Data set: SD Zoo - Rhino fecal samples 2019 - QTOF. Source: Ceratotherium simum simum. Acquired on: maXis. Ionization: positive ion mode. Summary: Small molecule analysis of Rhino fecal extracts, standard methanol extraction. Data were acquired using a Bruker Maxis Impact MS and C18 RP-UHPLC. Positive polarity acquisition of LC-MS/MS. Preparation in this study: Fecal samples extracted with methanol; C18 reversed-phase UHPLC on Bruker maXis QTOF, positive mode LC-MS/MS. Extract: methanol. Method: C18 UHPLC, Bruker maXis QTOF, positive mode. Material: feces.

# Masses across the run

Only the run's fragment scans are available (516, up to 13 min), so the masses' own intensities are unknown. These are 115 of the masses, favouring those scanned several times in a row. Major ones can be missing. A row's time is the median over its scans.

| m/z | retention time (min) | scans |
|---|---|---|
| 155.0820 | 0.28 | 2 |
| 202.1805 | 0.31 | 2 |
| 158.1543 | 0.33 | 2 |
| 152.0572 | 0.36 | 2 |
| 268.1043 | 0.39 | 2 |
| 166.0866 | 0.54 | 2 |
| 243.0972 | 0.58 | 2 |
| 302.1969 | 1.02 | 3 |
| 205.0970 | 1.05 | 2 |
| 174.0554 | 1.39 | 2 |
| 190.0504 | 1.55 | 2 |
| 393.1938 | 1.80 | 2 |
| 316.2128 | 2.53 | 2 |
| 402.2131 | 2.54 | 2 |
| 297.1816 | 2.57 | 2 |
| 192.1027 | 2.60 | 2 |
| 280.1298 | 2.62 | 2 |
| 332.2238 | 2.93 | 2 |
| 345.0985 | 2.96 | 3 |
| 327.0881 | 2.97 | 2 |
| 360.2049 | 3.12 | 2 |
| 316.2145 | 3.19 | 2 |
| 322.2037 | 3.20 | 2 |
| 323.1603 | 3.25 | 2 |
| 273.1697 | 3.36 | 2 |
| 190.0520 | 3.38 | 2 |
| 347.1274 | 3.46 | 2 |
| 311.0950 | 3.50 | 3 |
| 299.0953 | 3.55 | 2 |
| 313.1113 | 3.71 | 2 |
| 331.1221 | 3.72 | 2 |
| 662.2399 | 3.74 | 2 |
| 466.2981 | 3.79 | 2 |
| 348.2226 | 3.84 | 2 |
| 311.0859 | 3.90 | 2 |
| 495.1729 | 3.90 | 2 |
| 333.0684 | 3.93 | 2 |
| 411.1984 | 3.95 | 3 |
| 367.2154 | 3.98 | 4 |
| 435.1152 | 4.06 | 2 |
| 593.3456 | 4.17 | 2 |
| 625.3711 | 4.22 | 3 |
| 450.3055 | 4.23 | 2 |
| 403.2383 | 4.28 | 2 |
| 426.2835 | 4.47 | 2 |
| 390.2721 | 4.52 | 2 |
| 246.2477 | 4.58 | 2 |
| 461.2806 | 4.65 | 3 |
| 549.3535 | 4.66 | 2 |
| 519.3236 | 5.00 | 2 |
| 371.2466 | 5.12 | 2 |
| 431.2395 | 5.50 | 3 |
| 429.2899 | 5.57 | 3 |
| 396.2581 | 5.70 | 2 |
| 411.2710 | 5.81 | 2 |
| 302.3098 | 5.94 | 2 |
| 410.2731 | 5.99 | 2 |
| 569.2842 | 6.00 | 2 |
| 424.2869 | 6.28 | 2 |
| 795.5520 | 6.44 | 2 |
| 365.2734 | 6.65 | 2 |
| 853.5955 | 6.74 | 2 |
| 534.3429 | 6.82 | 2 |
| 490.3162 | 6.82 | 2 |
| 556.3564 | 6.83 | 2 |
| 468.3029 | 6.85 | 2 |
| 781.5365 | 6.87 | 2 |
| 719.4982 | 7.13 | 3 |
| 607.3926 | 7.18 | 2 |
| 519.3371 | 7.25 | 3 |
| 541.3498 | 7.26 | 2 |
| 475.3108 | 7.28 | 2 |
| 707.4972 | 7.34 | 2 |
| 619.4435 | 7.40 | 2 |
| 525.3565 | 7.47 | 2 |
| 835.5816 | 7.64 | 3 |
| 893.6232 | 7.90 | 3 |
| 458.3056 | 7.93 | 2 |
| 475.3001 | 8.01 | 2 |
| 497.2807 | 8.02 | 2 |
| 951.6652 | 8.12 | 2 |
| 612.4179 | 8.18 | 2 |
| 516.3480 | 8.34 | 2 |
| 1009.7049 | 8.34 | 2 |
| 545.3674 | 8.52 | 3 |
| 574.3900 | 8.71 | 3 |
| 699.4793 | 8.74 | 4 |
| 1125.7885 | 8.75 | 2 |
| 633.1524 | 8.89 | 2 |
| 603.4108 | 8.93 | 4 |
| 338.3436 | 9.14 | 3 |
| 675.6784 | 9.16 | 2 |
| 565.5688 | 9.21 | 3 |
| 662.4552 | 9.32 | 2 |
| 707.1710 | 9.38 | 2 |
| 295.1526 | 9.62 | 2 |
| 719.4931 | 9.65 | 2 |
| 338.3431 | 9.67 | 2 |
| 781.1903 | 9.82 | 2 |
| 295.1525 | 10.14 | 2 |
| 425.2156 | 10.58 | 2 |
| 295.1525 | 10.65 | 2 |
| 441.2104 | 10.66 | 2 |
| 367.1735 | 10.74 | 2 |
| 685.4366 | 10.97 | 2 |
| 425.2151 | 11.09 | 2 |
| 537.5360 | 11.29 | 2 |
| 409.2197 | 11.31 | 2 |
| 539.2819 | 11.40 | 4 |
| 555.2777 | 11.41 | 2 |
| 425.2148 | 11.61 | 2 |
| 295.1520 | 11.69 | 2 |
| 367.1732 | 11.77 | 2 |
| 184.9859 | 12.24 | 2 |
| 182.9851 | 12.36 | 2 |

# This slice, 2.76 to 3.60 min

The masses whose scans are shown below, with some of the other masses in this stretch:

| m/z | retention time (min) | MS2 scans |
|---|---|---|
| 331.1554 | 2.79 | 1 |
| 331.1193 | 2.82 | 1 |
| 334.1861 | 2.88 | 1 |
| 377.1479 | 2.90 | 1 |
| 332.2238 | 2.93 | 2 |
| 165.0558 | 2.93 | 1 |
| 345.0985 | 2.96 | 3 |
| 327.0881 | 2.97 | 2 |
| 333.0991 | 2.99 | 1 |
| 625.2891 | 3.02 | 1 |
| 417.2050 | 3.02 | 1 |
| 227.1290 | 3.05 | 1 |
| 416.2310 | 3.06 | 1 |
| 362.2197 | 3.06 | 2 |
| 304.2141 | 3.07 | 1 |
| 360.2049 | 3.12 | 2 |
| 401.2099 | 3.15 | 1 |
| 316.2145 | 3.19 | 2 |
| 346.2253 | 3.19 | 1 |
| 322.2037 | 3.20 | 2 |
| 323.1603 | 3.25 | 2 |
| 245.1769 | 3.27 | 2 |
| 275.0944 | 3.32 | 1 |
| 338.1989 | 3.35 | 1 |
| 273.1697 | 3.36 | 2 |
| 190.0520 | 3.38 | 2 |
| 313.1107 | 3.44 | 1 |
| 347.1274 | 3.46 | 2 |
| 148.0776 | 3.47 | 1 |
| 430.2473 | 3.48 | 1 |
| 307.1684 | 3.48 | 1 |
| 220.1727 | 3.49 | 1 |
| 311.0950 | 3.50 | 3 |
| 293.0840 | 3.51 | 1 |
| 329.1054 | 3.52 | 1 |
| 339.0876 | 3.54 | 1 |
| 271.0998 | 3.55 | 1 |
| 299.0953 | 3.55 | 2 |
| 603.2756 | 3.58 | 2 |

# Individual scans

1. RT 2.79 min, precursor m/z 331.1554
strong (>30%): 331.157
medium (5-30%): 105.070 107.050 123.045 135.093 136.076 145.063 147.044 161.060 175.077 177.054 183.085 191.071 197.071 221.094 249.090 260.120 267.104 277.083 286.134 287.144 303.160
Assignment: Ion C19H23O5+, likely [M+H]+ of C19H22O5; structure open.

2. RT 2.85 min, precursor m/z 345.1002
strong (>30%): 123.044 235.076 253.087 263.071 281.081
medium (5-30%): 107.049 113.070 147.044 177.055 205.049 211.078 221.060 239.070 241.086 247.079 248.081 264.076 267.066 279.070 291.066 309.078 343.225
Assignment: Ion C18H17O7+, likely [M+H]+ of C18H16O7; structure open. Confidence 0.81.
Peaks:
- 107.049 C7H7O+
- 123.044 C7H7O2+
- 147.044 C9H7O2+
- 177.055 C10H9O3+
- 205.049 C11H9O4+
- 211.078 C14H11O2+
- 221.060 C15H9O2+
- 235.076 C16H11O2+
- 239.070 C15H11O3+
- 241.086 C15H13O3+
- 253.087 C16H13O3+ (loss of C2H4O4)
- 263.071 C17H11O3+
- 267.066 C16H11O4+ (loss of C2H6O3)
- 281.081 C17H13O4+ (loss of CH2O2 + H2O)
- 291.066 C18H11O4+ (loss of 3 H2O)
- 309.078 C18H13O5+ (loss of 2 H2O)

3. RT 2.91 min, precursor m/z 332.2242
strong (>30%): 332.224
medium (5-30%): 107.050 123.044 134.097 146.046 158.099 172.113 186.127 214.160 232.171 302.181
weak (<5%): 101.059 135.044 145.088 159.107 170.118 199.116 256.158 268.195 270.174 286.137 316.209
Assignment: Tentative composition C20H30NO3+. This scan alone may not settle the call. Confidence 0.82.
Peaks:
- 101.059 C5H9O2+
- 107.050 C7H7O+
- 123.044 C7H7O2+
- 134.097 C9H12N+
- 135.044 C8H7O2+
- 170.118 C9H16NO2+
- 172.113 C12H14N+
- 214.160 C15H20N+
- 232.171 C15H22NO+
- 332.224 C20H30NO3+ (precursor)

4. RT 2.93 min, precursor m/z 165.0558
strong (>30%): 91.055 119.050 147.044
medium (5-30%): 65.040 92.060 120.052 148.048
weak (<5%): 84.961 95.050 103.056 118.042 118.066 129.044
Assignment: Ion formula C9H9O3+; adduct and structure open. Confidence 1.00. Likely class: Cinnamic acids and derivatives.
Peaks:
- 91.055 C7H7+ (loss of C2H2O3)
- 119.050 C8H7O+ (loss of CH2O2)
- 147.044 C9H7O2+ (loss of H2O)

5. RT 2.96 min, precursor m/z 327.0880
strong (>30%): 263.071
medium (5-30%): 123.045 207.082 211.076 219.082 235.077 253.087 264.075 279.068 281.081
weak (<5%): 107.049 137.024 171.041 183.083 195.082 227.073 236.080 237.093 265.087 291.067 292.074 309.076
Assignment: Elutes with scan 2, and the two masses fit one molecule, C18H16O7, as [M+H]+ there and [M+H-H2O]+ here. The ion is then C18H15O6+.
Peaks:
- 123.045 C7H7O2+
- 207.082 C15H11O+
- 211.076 C14H11O2+
- 219.082 C16H11O+
- 235.077 C16H11O2+ (loss of C2H4O4)
- 237.093 C16H13O2+ (loss of C2H2O4)
- 253.087 C16H13O3+ (loss of C2H2O3)
- 263.071 C17H11O3+ (loss of CH2O2 + H2O)
- 265.087 C17H13O3+ (loss of CH2O3)
- 279.068 C17H11O4+ (loss of CH4O2)
- 281.081 C17H13O4+ (loss of CH2O2)
- 291.067 C18H11O4+ (loss of 2 H2O)

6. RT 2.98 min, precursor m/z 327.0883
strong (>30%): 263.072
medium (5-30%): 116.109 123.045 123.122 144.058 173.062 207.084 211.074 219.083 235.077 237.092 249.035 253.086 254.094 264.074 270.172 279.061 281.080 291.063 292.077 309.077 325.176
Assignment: Elutes with scan 2, and the two masses fit one molecule, C18H16O7, as [M+H]+ there and [M+H-H2O]+ here. The ion is then C18H15O6+.
Peaks:
- 123.045 C7H7O2+
- 219.083 C16H11O+
- 235.077 C16H11O2+ (loss of C2H4O4)
- 237.092 C16H13O2+ (loss of C2H2O4)
- 253.086 C16H13O3+ (loss of C2H2O3)
- 263.072 C17H11O3+ (loss of CH2O2 + H2O)
- 309.077 C18H13O5+ (loss of H2O)

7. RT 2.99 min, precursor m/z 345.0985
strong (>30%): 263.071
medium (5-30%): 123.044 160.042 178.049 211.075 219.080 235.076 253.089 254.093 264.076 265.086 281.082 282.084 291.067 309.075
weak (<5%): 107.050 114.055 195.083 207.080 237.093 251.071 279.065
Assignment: Ion C18H17O7+, likely [M+H]+ of C18H16O7; structure open. Confidence 0.98.
Peaks:
- 123.044 C7H7O2+
- 207.080 C15H11O+
- 211.075 C14H11O2+
- 219.080 C16H11O+
- 235.076 C16H11O2+
- 237.093 C16H13O2+
- 251.071 C16H11O3+ (loss of C2H6O4)
- 253.089 C16H13O3+ (loss of C2H4O4)
- 263.071 C17H11O3+
- 265.086 C17H13O3+ (loss of CH4O4)
- 279.065 C17H11O4+
- 281.082 C17H13O4+ (loss of CH2O2 + H2O)
- 291.067 C18H11O4+ (loss of 3 H2O)
- 309.075 C18H13O5+ (loss of 2 H2O)

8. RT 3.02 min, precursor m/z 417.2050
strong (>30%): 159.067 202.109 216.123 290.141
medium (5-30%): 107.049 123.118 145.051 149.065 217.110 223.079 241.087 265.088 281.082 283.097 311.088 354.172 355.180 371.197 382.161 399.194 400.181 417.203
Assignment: Precursor loses H2O to 399.194. Fragments with one fitting formula: 123.118 C9H15+. Tentative formulas, best first: C19H33N2O6S+, score 0.25; C17H34N2NaO6S+, score 0.08. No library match.

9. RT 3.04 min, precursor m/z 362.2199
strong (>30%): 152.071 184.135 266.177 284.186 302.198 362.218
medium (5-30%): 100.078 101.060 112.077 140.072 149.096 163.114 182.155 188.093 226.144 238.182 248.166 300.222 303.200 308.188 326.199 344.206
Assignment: Ion C17H32NO7+, likely [M+H]+ of C17H31NO7; structure open. Confidence 0.98.
Peaks:
- 101.060 C5H9O2+
- 112.077 C6H10NO+
- 140.072 C7H10NO2+
- 149.096 C10H13O+
- 152.071 C8H10NO2+
- 163.114 C11H15O+
- 182.155 C11H20NO+
- 184.135 C10H18NO2+
- 188.093 C8H14NO4+
- 226.144 C12H20NO3+
- 238.182 C14H24NO2+
- 248.166 C15H22NO2+
- 266.177 C15H24NO3+
- 284.186 C15H26NO4+ (loss of C2H6O3)
- 302.198 C15H28NO5+ (loss of C2H4O2)
- 308.188 C17H26NO4+ (loss of 3 H2O)
- 326.199 C17H28NO5+ (loss of 2 H2O)
- 344.206 C17H30NO6+ (loss of H2O)
- 362.218 C17H32NO7+ (precursor)

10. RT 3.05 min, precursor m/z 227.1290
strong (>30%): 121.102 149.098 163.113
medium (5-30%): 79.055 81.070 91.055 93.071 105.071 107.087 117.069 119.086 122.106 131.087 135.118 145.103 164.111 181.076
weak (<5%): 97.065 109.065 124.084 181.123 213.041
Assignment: Ion C12H19O4+, likely [M+H]+ of C12H18O4; structure open. Confidence 0.93.
Peaks:
- 79.055 C6H7+
- 81.070 C6H9+
- 91.055 C7H7+
- 93.071 C7H9+
- 97.065 C6H9O+
- 105.071 C8H9+
- 107.087 C8H11+
- 109.065 C7H9O+
- 119.086 C9H11+
- 121.102 C9H13+
- 131.087 C10H11+
- 135.118 C10H15+ (loss of C2H4O4)
- 149.098 C10H13O+ (loss of C2H6O3)
- 163.113 C11H15O+ (loss of CH2O2 + H2O)
- 181.123 C11H17O2+ (loss of CH2O2)
Candidates for C12H18O4 [M+H]+, with the chance of each:
- 16% 12-hydroxyjasmonic acid, O=C(O)CC1CCC(=O)C1CC=CCCO
- 10% 5-[4-(5-oxooxolan-2-yl)butyl]oxolan-2-one, O=C1CCC(CCCCC2CCC(=O)O2)O1
- 3% 3-(2-oxo-1-oxaspiro[4.5]decan-4-yl)propanoic acid, O=C(O)CCC1CC(=O)OC12CCCCC2
- 71% other

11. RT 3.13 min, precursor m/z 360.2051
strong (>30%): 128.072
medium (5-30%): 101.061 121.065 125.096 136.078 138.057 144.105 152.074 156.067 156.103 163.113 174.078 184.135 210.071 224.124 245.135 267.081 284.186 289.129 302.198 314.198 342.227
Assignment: Ion C17H30NO7+, likely [M+H]+ of C17H29NO7; structure open. This scan alone may not settle the call. Confidence 0.82.
Peaks:
- 101.061 C5H9O2+
- 121.065 C8H9O+
- 125.096 C8H13O+
- 128.072 C6H10NO2+
- 156.067 C7H10NO3+
- 156.103 C8H14NO2+
- 163.113 C11H15O+
- 174.078 C7H12NO4+
- 184.135 C10H18NO2+
- 284.186 C15H26NO4+ (loss of C2H4O3)
- 289.129 C13H21O7+ (loss of C4H9N)
- 302.198 C15H28NO5+ (loss of C2H2O2)
- 314.198 C16H28NO5+ (loss of CH2O2)

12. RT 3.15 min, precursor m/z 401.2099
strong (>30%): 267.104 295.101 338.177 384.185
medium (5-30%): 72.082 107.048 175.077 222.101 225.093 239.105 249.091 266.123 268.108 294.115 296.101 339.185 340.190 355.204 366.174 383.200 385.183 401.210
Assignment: Tentative composition C22H29N2O5+. Confidence 0.59.
Peaks:
- 72.082 C4H10N+
- 107.048 C7H7O+
- 175.077 C11H11O2+
- 225.093 C15H13O2+
- 239.105 C11H15N2O4+
- 267.104 C17H15O3+
- 338.177 C21H24NO3+ (loss of CH5NO2)
- 340.190 C21H26NO3+ (loss of CH3NO2)
- 355.204 C21H27N2O3+ (loss of CH2O2)
- 366.174 C22H24NO4+ (loss of H2O + NH3)
- 383.200 C22H27N2O4+ (loss of H2O)
- 384.185 C22H26NO5+ (loss of NH3)
- 401.210 C22H29N2O5+ (precursor)

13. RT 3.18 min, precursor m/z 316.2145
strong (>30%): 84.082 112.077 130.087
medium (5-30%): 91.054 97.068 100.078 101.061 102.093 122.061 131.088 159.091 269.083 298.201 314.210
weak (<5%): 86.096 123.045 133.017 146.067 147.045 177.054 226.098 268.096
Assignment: Tentative composition C16H30NO5+. Confidence 0.82.
Peaks:
- 84.082 C5H10N+
- 86.096 C5H12N+
- 91.054 C7H7+
- 101.061 C5H9O2+
- 102.093 C5H12NO+
- 112.077 C6H10NO+
- 122.061 C7H8NO+
- 123.045 C7H7O2+
- 130.087 C6H12NO2+
- 147.045 C9H7O2+
- 298.201 C16H28NO4+ (loss of H2O)

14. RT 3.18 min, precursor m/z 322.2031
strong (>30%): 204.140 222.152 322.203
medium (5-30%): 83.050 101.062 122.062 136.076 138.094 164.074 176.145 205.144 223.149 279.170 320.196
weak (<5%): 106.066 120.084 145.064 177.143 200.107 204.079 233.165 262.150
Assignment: Tentative composition C18H28NO4+. Confidence 0.66.
Peaks:
- 83.050 C5H7O+
- 136.076 C8H10NO+
- 176.145 C12H18N+
- 204.140 C13H18NO+
- 223.149 C17H19+
Candidates for C18H27NO4 [M+H]+, with the chance of each:
- 12% CCCCCCC1=CC(=NOC(=O)CCCOC)C(C)=CC1=O
- 88% other

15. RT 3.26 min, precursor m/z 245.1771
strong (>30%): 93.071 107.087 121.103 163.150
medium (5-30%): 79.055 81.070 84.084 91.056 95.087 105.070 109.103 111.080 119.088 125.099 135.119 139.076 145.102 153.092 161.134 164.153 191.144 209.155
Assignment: Ion C13H25O4+, likely [M+H]+ of C13H24O4; structure open. Confidence 0.95. Likely class: Prenol lipids.
Peaks:
- 79.055 C6H7+
- 81.070 C6H9+
- 91.056 C7H7+
- 93.071 C7H9+
- 95.087 C7H11+
- 105.070 C8H9+
- 107.087 C8H11+
- 109.103 C8H13+
- 111.080 C7H11O+
- 145.102 C11H13+
- 161.134 C12H17+
- 163.150 C12H19+
- 191.144 C13H19O+ (loss of 3 H2O)
- 209.155 C13H21O2+ (loss of 2 H2O)

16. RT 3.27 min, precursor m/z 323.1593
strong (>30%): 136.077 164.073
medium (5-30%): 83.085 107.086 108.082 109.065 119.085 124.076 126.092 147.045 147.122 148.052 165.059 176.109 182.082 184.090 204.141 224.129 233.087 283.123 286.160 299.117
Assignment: Ion formula C16H23N2O5+; adduct and structure open. This scan alone may not settle the call. Confidence 0.94.
Peaks:
- 83.085 C6H11+
- 107.086 C8H11+
- 108.082 C7H10N+
- 109.065 C7H9O+
- 119.085 C9H11+
- 124.076 C7H10NO+
- 126.092 C7H12NO+
- 136.077 C8H10NO+
- 147.045 C9H7O2+
- 176.109 C11H14NO+
- 182.082 C9H12NO3+
- 204.141 C13H18NO+
- 224.129 C12H18NO3+ (loss of C4H5NO2)

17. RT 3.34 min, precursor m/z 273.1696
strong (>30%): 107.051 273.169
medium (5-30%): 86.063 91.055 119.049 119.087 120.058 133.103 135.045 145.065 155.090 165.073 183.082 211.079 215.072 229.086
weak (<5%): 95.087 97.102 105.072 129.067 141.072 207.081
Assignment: Fragments with one fitting formula: 133.103 C10H13+, 119.087 C9H11+, 97.102 C7H13+, 95.087 C7H11+, 91.055 C7H7+. Possible markers: 91.055 (benzyl or tropylium). Formula: undetermined. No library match.

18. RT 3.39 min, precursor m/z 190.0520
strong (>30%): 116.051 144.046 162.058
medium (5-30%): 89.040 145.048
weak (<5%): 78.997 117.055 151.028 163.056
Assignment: [M+H]+ of C10H7NO3; a weak lead is Kynurenic acid, O=C(O)c1cc(=O)c2ccccc2[nH]1 or something close to it. Confidence 0.51. Likely class: Quinolines and derivatives.
Peaks:
- 89.040 C7H5+
- 116.051 C8H6N+ (loss of C2H2O3)
- 144.046 C9H6NO+ (loss of CH2O2)
Candidates for C10H7NO3 [M+H]+, with the chance of each:
- 48% Kynurenic acid, O=C(O)c1cc(=O)c2ccccc2[nH]1
- 5% 8-hydroxy-2-quinolinecarboxylic acid, O=C(O)c1ccc2cccc(O)c2n1
- 47% other

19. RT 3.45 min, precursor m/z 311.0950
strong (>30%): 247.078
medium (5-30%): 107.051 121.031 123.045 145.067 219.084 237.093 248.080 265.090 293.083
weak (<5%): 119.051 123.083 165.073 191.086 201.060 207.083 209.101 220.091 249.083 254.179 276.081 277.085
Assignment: Tentative composition C18H15O5+. Another ion of the same compound would help confirm this. Confidence 0.72.
Peaks:
- 123.045 C7H7O2+
- 237.093 C16H13O2+ (loss of C2H2O3)
- 247.078 C17H11O2+ (loss of CH2O2 + H2O)
- 293.083 C18H13O4+ (loss of H2O)

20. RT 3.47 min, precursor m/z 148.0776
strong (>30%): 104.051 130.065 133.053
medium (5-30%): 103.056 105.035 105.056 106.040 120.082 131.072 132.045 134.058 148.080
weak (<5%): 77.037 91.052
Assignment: [M+H]+ of C9H9NO; best candidate, uncertain: 3-methyl-2-oxindole, CC1C(O)=Nc2ccccc21. Confidence 0.64. Likely class: Indoles and derivatives.
Peaks:
- 105.035 C7H5O+ (loss of C2H5N)
- 120.082 C8H10N+ (loss of CO)
- 130.065 C9H8N+ (loss of H2O)
- 132.045 C8H6NO+ (loss of CH4)
Candidates for C9H9NO [M+H]+, with the chance of each:
- 64% 3-methyl-2-oxindole, CC1C(O)=Nc2ccccc21
- 6% 2-methyl-1H-indol-3-ol, Cc1[nH]c2ccccc2c1O
- 30% other

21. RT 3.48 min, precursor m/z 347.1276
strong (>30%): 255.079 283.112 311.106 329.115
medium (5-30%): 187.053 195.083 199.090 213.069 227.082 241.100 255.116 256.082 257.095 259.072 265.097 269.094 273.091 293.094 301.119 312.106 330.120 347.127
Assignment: Ion C17H19N2O6+, likely [M+H]+ of C17H18N2O6; structure open. Confidence 0.94.
Peaks:
- 195.083 C14H11O+
- 227.082 C13H11N2O2+
- 241.100 C14H13N2O2+
- 255.079 C14H11N2O3+ (loss of C3H8O3)
- 257.095 C14H13N2O3+ (loss of C3H6O3)
- 259.072 C13H11N2O4+ (loss of C4H8O2)
- 265.097 C16H13N2O2+
- 269.094 C15H13N2O3+ (loss of C2H6O3)
- 293.094 C17H13N2O3+ (loss of 3 H2O)
- 301.119 C16H17N2O4+ (loss of CH2O2)
- 311.106 C17H15N2O4+ (loss of 2 H2O)
- 329.115 C17H17N2O5+ (loss of H2O)
- 347.127 C17H19N2O6+ (precursor)

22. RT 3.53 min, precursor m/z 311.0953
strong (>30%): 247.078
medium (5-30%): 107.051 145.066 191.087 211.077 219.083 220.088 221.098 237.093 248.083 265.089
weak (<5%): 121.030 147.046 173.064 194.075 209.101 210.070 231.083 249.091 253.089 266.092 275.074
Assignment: Ion C18H15O5+, likely [M+H]+ of C18H14O5; structure open. Confidence 0.88.
Peaks:
- 107.051 C7H7O+
- 145.066 C10H9O+
- 191.087 C15H11+
- 211.077 C14H11O2+
- 221.098 C16H13O+ (loss of C2H2O4)
- 237.093 C16H13O2+ (loss of C2H2O3)
- 247.078 C17H11O2+ (loss of CH2O2 + H2O)
- 249.091 C17H13O2+ (loss of CH2O3)

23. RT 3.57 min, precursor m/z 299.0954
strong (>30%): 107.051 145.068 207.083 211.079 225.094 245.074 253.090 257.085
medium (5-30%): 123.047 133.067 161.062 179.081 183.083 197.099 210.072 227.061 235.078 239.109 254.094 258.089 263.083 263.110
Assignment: Precursor loses C2H2O to 257.085, CH2O2 to 253.090, C2H2O3 to 225.094. Formula: undetermined. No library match.

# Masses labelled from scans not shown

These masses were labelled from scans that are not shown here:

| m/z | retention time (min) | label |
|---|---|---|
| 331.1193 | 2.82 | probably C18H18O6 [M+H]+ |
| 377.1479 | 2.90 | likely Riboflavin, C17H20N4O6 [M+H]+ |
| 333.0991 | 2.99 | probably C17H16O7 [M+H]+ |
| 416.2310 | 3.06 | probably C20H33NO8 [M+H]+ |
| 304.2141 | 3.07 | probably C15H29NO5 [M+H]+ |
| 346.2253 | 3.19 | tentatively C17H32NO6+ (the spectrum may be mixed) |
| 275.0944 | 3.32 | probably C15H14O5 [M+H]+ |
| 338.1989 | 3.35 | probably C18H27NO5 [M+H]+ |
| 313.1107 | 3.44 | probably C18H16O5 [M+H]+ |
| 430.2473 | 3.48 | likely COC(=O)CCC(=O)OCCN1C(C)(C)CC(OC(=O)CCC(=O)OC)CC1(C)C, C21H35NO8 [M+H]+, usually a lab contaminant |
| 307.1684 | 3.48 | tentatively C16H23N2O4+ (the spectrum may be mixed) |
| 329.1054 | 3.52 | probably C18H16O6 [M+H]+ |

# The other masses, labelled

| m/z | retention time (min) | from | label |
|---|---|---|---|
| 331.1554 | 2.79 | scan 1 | probably C19H22O5 [M+H]+ |
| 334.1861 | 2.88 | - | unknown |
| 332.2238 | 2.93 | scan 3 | tentatively C20H30NO3+ |
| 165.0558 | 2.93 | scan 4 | C9H9O3+ |
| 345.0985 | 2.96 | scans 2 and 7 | probably C18H16O7 [M+H]+ |
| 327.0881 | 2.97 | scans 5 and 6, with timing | probably [M+H-H2O]+ of the molecule that gives 345.0985 (C18H16O7) |
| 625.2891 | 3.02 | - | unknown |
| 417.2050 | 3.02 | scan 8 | unknown |
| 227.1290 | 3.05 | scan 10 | probably C12H18O4 [M+H]+ |
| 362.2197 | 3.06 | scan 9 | probably C17H31NO7 [M+H]+ |
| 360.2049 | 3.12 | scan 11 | probably C17H29NO7 [M+H]+ |
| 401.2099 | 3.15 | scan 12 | tentatively C22H29N2O5+ |
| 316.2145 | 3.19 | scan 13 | tentatively C16H30NO5+ |
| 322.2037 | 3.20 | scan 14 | tentatively C18H28NO4+ |
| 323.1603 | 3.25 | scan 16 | probably C16H23N2O5+ |
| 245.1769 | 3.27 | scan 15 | probably C13H24O4 [M+H]+ |
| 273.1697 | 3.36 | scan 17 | unknown |
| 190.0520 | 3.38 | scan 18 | tentatively Kynurenic acid or an isomer, C10H7NO3 [M+H]+ |
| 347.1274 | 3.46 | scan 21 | probably C17H18N2O6 [M+H]+ |
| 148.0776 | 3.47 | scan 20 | tentatively 3-methyl-2-oxindole, C9H9NO [M+H]+ |
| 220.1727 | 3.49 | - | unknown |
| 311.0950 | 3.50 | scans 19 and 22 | probably C18H14O5 [M+H]+ |
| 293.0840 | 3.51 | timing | probably [M+H-2H2O]+ of the molecule that gives 329.1054 (C18H16O6) |
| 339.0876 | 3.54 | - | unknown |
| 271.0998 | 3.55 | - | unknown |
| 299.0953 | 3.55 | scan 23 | unknown |
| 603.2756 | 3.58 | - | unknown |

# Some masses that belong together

- At 2.96 min, 2 masses probably come from one molecule, C18H16O7: 345.0985 [M+H]+ and 327.0881 [M+H-H2O]+.
- At 3.52 min, 2 masses probably come from one molecule, C18H16O6: 329.1054 [M+H]+ and 293.0840 [M+H-2H2O]+.